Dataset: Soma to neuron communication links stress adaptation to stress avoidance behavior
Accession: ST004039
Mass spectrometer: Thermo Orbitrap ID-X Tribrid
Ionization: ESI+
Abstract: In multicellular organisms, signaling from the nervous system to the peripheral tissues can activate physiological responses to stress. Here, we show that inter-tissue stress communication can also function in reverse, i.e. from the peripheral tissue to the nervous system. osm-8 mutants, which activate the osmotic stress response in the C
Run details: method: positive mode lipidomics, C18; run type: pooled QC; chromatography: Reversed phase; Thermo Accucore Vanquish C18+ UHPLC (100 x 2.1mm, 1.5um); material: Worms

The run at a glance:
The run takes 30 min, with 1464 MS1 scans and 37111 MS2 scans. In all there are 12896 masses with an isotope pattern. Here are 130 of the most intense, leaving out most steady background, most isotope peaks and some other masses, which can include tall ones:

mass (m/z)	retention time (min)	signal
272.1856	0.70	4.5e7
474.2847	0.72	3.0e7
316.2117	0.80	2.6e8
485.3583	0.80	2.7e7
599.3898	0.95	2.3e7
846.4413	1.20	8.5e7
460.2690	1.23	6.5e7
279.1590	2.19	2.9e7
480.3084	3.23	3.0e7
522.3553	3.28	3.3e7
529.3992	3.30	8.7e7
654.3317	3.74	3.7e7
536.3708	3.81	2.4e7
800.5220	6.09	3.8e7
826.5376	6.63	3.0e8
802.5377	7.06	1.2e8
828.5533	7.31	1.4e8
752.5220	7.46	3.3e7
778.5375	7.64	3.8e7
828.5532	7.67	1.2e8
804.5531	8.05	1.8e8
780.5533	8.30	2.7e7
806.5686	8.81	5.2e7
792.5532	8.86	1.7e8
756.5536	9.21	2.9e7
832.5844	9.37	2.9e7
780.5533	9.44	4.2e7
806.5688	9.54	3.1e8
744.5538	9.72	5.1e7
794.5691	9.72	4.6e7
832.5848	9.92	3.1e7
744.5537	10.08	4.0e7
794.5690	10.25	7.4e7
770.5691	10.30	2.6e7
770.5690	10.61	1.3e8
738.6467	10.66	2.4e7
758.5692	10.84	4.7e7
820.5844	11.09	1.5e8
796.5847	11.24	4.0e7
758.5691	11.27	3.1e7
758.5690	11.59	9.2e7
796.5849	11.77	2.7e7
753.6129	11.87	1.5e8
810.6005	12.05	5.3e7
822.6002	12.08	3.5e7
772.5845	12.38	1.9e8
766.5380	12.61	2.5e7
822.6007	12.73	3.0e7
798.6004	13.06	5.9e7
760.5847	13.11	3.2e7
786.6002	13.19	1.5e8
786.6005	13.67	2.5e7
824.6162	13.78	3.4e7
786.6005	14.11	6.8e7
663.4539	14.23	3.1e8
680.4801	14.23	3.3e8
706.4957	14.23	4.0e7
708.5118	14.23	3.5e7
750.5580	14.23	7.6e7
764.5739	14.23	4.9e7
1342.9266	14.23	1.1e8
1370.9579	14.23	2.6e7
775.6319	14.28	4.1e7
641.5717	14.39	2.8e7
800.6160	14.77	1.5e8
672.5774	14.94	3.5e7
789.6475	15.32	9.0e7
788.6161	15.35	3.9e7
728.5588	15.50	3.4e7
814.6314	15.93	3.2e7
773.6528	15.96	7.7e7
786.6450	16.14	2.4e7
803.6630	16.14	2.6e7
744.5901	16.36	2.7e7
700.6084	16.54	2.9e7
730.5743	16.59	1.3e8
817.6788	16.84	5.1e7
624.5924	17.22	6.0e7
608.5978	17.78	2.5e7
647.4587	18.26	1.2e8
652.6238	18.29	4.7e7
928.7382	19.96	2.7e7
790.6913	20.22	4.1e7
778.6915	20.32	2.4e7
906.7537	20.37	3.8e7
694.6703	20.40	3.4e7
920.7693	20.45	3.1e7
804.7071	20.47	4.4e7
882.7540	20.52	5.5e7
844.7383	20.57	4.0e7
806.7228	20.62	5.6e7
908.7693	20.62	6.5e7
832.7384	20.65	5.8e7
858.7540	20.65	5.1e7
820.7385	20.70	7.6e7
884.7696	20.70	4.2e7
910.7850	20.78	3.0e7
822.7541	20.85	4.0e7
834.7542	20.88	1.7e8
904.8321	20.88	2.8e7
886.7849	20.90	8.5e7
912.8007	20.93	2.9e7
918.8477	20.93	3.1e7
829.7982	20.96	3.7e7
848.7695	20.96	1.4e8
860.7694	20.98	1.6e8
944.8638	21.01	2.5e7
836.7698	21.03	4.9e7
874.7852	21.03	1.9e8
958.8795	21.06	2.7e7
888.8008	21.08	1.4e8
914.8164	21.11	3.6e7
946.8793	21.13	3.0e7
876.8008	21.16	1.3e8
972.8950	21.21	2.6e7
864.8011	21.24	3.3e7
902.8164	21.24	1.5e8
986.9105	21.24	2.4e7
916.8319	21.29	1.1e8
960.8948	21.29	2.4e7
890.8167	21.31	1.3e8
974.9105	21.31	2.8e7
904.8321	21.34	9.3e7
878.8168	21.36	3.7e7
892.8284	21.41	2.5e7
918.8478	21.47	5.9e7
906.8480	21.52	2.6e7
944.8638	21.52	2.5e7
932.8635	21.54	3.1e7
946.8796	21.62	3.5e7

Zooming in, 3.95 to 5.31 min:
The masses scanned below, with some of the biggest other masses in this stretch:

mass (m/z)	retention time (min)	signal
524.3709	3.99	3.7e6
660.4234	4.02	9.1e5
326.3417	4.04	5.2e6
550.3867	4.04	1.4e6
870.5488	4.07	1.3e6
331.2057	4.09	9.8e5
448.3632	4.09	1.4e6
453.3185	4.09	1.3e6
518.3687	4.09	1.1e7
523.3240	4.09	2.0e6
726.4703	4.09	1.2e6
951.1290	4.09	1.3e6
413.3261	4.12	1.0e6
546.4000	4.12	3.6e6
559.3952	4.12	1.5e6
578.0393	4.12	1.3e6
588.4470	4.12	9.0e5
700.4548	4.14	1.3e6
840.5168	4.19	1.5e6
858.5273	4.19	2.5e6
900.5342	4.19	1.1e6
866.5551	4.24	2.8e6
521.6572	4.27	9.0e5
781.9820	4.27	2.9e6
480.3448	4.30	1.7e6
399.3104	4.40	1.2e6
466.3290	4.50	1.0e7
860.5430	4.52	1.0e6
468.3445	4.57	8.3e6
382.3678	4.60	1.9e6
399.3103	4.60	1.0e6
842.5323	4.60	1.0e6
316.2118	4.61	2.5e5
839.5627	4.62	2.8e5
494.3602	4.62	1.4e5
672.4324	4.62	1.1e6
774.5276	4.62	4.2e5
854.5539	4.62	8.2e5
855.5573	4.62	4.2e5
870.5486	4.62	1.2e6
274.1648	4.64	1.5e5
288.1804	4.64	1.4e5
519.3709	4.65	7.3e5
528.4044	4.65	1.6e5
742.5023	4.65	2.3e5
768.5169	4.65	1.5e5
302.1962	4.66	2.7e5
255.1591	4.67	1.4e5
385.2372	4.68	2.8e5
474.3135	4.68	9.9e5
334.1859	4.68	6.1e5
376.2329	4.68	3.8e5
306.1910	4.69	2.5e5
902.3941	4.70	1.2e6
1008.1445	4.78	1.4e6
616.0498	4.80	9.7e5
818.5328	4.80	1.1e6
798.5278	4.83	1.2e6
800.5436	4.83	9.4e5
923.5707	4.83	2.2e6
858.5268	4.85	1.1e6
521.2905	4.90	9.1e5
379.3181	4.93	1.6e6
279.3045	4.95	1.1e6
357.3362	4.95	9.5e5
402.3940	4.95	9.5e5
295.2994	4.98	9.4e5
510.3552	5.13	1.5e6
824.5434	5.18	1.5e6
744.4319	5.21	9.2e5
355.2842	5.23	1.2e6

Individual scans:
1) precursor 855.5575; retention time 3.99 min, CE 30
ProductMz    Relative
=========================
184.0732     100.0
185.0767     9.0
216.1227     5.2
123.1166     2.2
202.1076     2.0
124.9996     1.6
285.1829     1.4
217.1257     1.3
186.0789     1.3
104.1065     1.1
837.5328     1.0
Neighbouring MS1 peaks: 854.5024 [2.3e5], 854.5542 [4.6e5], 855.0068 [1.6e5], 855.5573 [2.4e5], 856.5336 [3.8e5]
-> Tentative composition C46H81NO11P+. What was isolated is the M+1 isotope of that ion. Confidence 0.70.

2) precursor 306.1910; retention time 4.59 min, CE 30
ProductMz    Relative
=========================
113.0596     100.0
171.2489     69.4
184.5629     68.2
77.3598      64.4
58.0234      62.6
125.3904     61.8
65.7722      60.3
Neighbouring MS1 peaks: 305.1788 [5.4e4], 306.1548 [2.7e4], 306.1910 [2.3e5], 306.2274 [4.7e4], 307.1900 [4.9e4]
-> Tentative composition C14H28NO6+. This scan alone may not settle the call. Much of the strong signal is not assigned to this ion.

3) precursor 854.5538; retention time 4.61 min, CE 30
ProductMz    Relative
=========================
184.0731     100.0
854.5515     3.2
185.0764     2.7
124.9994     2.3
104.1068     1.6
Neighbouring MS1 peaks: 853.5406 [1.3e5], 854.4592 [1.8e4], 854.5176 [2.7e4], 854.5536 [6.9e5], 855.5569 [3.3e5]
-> Tentative composition C46H81NO11P+. Confidence 0.72.
Peaks: 184.0731 C5H15NO4P+; 854.5515 C46H81NO11P+ (precursor)

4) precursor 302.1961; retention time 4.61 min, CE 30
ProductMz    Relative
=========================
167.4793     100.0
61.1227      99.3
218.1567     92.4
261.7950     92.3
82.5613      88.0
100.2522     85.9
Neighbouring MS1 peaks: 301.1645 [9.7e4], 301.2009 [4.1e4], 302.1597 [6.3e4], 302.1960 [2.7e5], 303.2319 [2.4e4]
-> Tentative composition C15H28NO5+. This scan alone may not settle the call. Much of the strong signal is not assigned to this ion.

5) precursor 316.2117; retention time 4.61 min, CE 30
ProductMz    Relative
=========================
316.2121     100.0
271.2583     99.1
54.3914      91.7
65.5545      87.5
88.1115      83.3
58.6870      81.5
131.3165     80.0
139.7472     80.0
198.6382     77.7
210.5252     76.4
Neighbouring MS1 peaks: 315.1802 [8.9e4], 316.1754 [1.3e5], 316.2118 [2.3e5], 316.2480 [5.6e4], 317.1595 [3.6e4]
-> Ion formula C16H30NO5+; adduct and structure open. This scan alone may not settle the call. Much of the strong signal is not assigned to this ion.

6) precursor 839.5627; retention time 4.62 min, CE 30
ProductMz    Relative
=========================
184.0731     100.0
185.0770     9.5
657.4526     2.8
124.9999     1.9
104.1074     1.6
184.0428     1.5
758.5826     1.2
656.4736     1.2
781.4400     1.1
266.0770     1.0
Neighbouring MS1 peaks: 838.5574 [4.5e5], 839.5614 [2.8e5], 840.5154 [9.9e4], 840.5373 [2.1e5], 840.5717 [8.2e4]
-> [M]+ of C46H81NO10P; a weak lead is PC(MonoMe(11,3)/MonoMe(11,3)), CCCc1cc(C)c(CCCCCCCCCCC(=O)OCC(COP(=O)(O)OCC[N+](C)(C)C)OC(=O)CCCCCCCCCCc2oc(CCC)cc2C)o1 or something close to it. Confidence 0.51. Class: Glycerophospholipids. What was isolated is the M+1 isotope of that ion.

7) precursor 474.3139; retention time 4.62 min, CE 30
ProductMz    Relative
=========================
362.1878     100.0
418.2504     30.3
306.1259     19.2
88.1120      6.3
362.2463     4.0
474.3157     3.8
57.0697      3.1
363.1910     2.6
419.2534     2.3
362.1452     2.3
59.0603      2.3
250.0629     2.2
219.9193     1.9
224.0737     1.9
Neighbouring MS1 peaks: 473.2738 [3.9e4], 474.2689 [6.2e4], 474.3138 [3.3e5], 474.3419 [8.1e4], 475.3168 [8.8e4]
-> Tentative composition C28H45NO3P+. Confidence 0.72.
Peaks: 88.1120 C5H14N+; 362.1878 C20H29NO3P+; 418.2504 C24H37NO3P+ (loss of C4H8); 474.3157 C28H45NO3P+ (precursor)
Structure candidates for C28H44NO3P [M+H]+, most likely first: CC(C)(C)c1ccc(OP(N)(=O)Oc2ccc(C(C)(C)C)cc2C(C)(C)C)c(C(C)(C)C)c1 (in silico) (0.18); none of these (0.82)

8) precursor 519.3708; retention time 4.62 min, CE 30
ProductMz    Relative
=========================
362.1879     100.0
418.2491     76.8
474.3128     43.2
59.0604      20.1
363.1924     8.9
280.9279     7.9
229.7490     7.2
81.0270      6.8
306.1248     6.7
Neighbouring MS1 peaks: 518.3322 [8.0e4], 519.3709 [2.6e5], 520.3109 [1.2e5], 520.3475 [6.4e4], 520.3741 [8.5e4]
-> Neutral losses: C2H7N to 474.3128. Small ions: 59.0604 C2H7N2+. Ranked ion formulas (unconfirmed): C30H52N2O3P+ 0.27.

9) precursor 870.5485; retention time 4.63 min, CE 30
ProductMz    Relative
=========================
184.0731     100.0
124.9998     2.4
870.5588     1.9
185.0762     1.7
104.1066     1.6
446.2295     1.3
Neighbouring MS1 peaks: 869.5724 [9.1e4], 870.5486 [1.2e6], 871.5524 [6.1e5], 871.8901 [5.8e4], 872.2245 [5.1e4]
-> Tentative composition C46H81NO12P+. Confidence 0.82.
Peaks: 184.0731 C5H15NO4P+
Structure candidates for C46H81NO12P [M+H]+, most likely first: CCCCCC(O)C=CC1C(=O)CC(O)C1CCCCCCC(=O)OCC(COP(=O)(O)OCC[N+](C)(C)C)OC(=O)CCCCCCCCc1oc(CCC)c(C)c1C (0.06); CCCCCC(O)C=CC1C(=O)CC(O)C1CCCCCCC(=O)OC(COC(=O)CCCCCCCCc1oc(CCC)c(C)c1C)COP(=O)(O)OCC[N+](C)(C)C (0.06); none of these (0.88)

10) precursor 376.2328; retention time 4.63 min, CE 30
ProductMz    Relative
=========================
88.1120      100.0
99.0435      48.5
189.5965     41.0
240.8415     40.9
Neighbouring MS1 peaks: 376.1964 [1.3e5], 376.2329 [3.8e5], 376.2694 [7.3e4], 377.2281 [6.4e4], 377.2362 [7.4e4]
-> Tentative composition C18H34NO7+. This scan alone may not settle the call. Confidence 0.85.
Peaks: 88.1120 C5H14N+; 99.0435 C5H7O2+

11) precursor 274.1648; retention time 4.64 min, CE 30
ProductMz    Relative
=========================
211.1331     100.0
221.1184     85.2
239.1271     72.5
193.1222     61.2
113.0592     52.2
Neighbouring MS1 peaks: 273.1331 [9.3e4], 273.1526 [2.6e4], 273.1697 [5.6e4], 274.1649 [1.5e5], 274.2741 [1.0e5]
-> Tentative composition C13H24NO5+. Confidence 0.72. The spectrum may be mixed.
Peaks: 113.0592 C6H9O2+; 193.1222 C12H17O2+; 211.1331 C12H19O3+ (loss of CH5NO2); 239.1271 C13H19O4+ (loss of H2O + NH3)

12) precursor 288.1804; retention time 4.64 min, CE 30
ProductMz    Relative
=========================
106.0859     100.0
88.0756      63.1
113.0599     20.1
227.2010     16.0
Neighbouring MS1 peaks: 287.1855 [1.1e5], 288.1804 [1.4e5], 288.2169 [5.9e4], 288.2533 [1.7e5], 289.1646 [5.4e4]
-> Ion formula C14H26NO5+; adduct and structure open. This scan alone may not settle the call. Confidence 0.95. The spectrum may be mixed.
Peaks: 88.0756 C4H10NO+; 106.0859 C4H12NO2+; 113.0599 C6H9O2+

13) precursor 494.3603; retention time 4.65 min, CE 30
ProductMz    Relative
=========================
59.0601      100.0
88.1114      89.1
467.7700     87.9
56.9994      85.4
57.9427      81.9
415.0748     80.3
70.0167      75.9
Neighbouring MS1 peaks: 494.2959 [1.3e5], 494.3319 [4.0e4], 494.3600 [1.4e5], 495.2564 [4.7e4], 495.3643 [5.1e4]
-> Tentative composition C27H53KNO4+. Another ion of the same compound would help confirm this. Much of the strong signal is not assigned to this ion. The spectrum may be mixed.

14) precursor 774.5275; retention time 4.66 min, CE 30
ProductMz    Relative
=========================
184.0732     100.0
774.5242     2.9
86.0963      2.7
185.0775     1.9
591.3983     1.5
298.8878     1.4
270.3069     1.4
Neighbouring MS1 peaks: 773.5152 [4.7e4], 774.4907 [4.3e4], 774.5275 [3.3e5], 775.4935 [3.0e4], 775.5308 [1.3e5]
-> A weak lead: PS 35:2, C41H76NO10P, [M+H]+. Confidence 0.59.
Peaks: 184.0732 C5H15NO4P+; 774.5242 C41H77NO10P+ (precursor)

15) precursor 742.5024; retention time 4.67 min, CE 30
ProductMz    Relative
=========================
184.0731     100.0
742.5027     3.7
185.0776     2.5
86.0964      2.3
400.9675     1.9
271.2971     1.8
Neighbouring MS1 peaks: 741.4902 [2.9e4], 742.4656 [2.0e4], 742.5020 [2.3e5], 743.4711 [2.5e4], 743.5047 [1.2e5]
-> Tentative composition C40H73NO9P+. Another ion of the same compound would help confirm this. Confidence 0.72.
Peaks: 184.0731 C5H15NO4P+; 742.5027 C40H73NO9P+ (precursor)

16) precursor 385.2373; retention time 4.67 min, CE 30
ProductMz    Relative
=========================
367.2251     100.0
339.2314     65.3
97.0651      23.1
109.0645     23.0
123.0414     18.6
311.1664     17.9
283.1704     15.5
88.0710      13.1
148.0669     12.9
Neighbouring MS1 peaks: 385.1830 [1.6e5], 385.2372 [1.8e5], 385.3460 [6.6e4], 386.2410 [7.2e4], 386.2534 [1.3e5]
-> Likely formula C24H32O4 ([M+H]+, ion C24H33O4+). Confidence 0.88. The spectrum may be mixed.
Peaks: 97.0651 C6H9O+; 109.0645 C7H9O+; 339.2314 C23H31O2+ (loss of CH2O2); 367.2251 C24H31O3+ (loss of H2O)

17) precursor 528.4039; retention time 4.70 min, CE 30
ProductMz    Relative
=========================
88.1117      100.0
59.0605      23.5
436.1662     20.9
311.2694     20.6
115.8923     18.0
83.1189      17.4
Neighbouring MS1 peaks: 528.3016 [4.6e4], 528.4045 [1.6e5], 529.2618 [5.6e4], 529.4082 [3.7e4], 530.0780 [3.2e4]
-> Small ions: 88.1117 C5H14N+, 59.0605 C2H7N2+.

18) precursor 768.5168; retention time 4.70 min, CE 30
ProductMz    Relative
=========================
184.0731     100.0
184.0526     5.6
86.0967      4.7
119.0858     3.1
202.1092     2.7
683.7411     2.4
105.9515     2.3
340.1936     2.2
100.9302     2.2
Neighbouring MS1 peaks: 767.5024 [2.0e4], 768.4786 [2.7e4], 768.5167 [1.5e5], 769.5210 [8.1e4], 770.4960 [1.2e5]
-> Probably PC 34:5;O, C42H74NO9P, as [M+H]+. Confidence 0.81.
Peaks: 86.0967 C5H12N+; 184.0731 C5H15NO4P+

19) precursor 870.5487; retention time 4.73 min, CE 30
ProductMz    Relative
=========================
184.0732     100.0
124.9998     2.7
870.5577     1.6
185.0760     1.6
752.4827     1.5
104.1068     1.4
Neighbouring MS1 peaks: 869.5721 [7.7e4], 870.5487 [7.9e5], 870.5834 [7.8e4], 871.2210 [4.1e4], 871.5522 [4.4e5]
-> Tentative composition C46H81NO12P+. Confidence 0.82.
Peaks: 184.0732 C5H15NO4P+; 870.5577 C46H81NO12P+ (precursor)
Structure candidates for C46H81NO12P [M+H]+, most likely first: CCCCCC(O)C=CC1C(=O)CC(O)C1CCCCCCC(=O)OCC(COP(=O)(O)OCC[N+](C)(C)C)OC(=O)CCCCCCCCc1oc(CCC)c(C)c1C (0.06); CCCCCC(O)C=CC1C(=O)CC(O)C1CCCCCCC(=O)OC(COC(=O)CCCCCCCCc1oc(CCC)c(C)c1C)COP(=O)(O)OCC[N+](C)(C)C (0.06); none of these (0.88)

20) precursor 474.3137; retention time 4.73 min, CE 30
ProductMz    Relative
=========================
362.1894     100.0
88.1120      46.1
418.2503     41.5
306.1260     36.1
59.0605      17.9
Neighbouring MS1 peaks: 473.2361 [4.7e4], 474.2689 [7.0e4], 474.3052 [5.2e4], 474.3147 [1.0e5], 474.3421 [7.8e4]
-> Tentative composition C28H45NO3P+. This scan alone may not settle the call. The spectrum may be mixed.

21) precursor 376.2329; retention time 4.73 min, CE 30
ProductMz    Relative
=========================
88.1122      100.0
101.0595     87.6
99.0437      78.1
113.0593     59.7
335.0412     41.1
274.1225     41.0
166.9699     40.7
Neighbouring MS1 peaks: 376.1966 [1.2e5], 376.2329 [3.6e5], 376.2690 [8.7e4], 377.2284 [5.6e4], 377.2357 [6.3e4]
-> Tentative composition C18H34NO7+. This scan alone may not settle the call. Confidence 0.85.
Peaks: 88.1122 C5H14N+; 99.0437 C5H7O2+; 101.0595 C5H9O2+; 113.0593 C6H9O2+

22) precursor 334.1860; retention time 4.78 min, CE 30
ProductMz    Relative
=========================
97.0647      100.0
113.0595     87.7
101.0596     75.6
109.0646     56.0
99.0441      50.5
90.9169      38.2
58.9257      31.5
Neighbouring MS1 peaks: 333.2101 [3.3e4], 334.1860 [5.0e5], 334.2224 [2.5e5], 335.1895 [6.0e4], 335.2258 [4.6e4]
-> Likely formula C15H24O7 ([M+NH4]+, ion C15H28NO7+). Confidence 0.76.
Peaks: 97.0647 C6H9O+; 99.0441 C5H7O2+; 101.0596 C5H9O2+; 109.0646 C7H9O+; 113.0595 C6H9O2+

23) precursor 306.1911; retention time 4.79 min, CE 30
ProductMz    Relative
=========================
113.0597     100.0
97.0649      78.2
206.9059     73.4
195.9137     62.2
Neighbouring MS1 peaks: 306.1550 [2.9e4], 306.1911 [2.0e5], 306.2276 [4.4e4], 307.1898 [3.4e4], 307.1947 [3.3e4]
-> Tentative composition C14H28NO6+. Confidence 0.64.
Peaks: 97.0649 C6H9O+; 113.0597 C6H9O2+

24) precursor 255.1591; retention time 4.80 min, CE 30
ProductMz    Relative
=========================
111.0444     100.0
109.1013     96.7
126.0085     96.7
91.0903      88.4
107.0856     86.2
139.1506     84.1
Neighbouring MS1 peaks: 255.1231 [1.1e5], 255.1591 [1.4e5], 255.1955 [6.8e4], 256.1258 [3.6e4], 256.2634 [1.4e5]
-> Tentative composition C14H23O4+. This scan alone may not settle the call. Confidence 0.87. The spectrum may be mixed.
Peaks: 107.0856 C8H11+; 109.1013 C8H13+; 111.0444 C6H7O2+
Structure candidates for C14H22O4 [M+H]+, most likely first: CCOC(=O)C1=CC(OC(CC)CC)C2OC2C1 (0.08); [(2S)-5-oxo-2H-pyran-2-yl]methyl octanoate, CCCCCCCC(=O)OCC1C=CC(=O)CO1 (0.03); none of these (0.89)

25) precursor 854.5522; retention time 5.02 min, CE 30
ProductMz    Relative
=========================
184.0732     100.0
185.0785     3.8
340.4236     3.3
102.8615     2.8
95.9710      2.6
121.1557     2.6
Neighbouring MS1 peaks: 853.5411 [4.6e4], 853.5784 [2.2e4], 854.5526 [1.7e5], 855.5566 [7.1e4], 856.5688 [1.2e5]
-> Tentative composition C46H81NO11P+. This scan alone may not settle the call. Confidence 0.70.
Peaks: 184.0732 C5H15NO4P+

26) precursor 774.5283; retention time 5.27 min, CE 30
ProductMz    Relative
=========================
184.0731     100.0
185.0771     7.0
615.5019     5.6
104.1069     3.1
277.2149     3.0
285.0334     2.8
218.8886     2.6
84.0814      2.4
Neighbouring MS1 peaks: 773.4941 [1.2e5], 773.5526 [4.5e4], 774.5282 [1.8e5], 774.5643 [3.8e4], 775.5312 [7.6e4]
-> A weak lead: PS 35:2, C41H76NO10P, [M+H]+. This scan alone may not settle the call. Confidence 0.67.
Peaks: 184.0731 C5H15NO4P+

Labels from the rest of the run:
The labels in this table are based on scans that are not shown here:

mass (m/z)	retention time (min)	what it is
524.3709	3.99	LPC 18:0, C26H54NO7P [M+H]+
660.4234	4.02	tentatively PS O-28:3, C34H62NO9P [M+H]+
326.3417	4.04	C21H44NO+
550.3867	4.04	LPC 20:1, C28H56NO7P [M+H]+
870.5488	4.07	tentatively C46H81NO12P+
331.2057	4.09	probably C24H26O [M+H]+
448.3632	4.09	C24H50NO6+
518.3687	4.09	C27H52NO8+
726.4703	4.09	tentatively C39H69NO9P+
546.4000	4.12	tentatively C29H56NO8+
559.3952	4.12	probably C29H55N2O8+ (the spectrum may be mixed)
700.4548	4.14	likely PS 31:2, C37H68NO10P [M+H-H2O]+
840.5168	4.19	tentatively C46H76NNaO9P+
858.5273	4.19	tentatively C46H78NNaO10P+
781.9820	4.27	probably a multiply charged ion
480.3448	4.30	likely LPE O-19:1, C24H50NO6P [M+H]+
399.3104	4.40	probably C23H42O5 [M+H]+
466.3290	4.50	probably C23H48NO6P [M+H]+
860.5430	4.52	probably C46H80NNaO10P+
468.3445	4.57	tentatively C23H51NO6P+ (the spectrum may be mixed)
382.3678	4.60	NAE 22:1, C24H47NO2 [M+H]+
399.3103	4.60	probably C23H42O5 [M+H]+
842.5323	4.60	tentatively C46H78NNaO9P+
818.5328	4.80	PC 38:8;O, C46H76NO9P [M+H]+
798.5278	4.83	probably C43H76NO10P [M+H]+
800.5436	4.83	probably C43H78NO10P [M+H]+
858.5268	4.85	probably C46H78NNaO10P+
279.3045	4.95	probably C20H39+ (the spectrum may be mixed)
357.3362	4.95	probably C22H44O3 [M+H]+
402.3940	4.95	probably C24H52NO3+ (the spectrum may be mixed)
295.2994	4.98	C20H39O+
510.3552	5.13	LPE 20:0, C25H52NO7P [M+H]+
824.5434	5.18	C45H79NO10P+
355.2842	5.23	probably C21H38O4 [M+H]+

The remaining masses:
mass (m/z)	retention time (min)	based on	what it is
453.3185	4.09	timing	probably [M+Na]+ of the molecule that gives 448.3632 (C24H46O6)
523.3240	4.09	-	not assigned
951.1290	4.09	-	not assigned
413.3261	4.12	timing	probably [M+H-H2O]+ of the molecule that gives 448.3632 (C24H46O6)
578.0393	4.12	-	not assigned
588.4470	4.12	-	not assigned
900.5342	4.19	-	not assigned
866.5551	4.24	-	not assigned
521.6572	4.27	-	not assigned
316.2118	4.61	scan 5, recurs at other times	probably C16H30NO5+ (the spectrum may be mixed) (perhaps background, or a peak's tail)
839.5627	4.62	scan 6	perhaps an isotope peak of C46H81NO10P+
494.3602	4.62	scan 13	tentatively C27H53KNO4+ (the spectrum may be mixed)
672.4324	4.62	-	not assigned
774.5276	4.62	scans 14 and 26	tentatively PS 35:2, C41H76NO10P [M+H]+
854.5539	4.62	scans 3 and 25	tentatively C46H81NO11P+
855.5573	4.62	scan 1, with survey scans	probably an isotope peak of 854.5539
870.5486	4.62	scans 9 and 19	tentatively C46H81NO12P+
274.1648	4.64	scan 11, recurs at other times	tentatively C13H24NO5+ (the spectrum may be mixed) (perhaps background, or a peak's tail)
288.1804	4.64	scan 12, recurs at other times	probably C14H26NO5+ (the spectrum may be mixed) (perhaps background, or a peak's tail)
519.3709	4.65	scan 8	not assigned
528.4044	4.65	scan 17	not assigned
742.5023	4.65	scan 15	tentatively C40H73NO9P+
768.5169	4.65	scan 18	likely PC 34:5;O, C42H74NO9P [M+H]+
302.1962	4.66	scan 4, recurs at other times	tentatively C15H28NO5+ (the spectrum may be mixed) (perhaps background, or a peak's tail)
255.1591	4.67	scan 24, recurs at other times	tentatively C14H23O4+ (the spectrum may be mixed) (perhaps background, or a peak's tail)
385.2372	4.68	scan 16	probably C24H32O4 [M+H]+ (the spectrum may be mixed)
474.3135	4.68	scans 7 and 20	tentatively C28H45NO3P+
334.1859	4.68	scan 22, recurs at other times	probably C15H24O7 [M+NH4]+ (perhaps background, or a peak's tail)
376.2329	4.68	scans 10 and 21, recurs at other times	tentatively C18H34NO7+ (perhaps background, or a peak's tail)
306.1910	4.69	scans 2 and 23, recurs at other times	tentatively C14H28NO6+ (the spectrum may be mixed) (perhaps background, or a peak's tail)
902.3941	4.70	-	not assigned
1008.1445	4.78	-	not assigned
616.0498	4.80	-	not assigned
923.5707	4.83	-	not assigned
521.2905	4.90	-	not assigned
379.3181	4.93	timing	probably [M+Na]+ of the molecule that gives 357.3362 (C22H44O3)
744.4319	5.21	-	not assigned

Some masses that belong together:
- At 4.09 min, 3 masses probably come from one molecule, C24H46O6: 448.3632 [M+NH4]+, 453.3185 [M+Na]+ and 413.3261 [M+H-H2O]+.
- At 4.95 min, 2 masses probably come from one molecule, C22H44O3: 357.3362 [M+H]+ and 379.3181 [M+Na]+.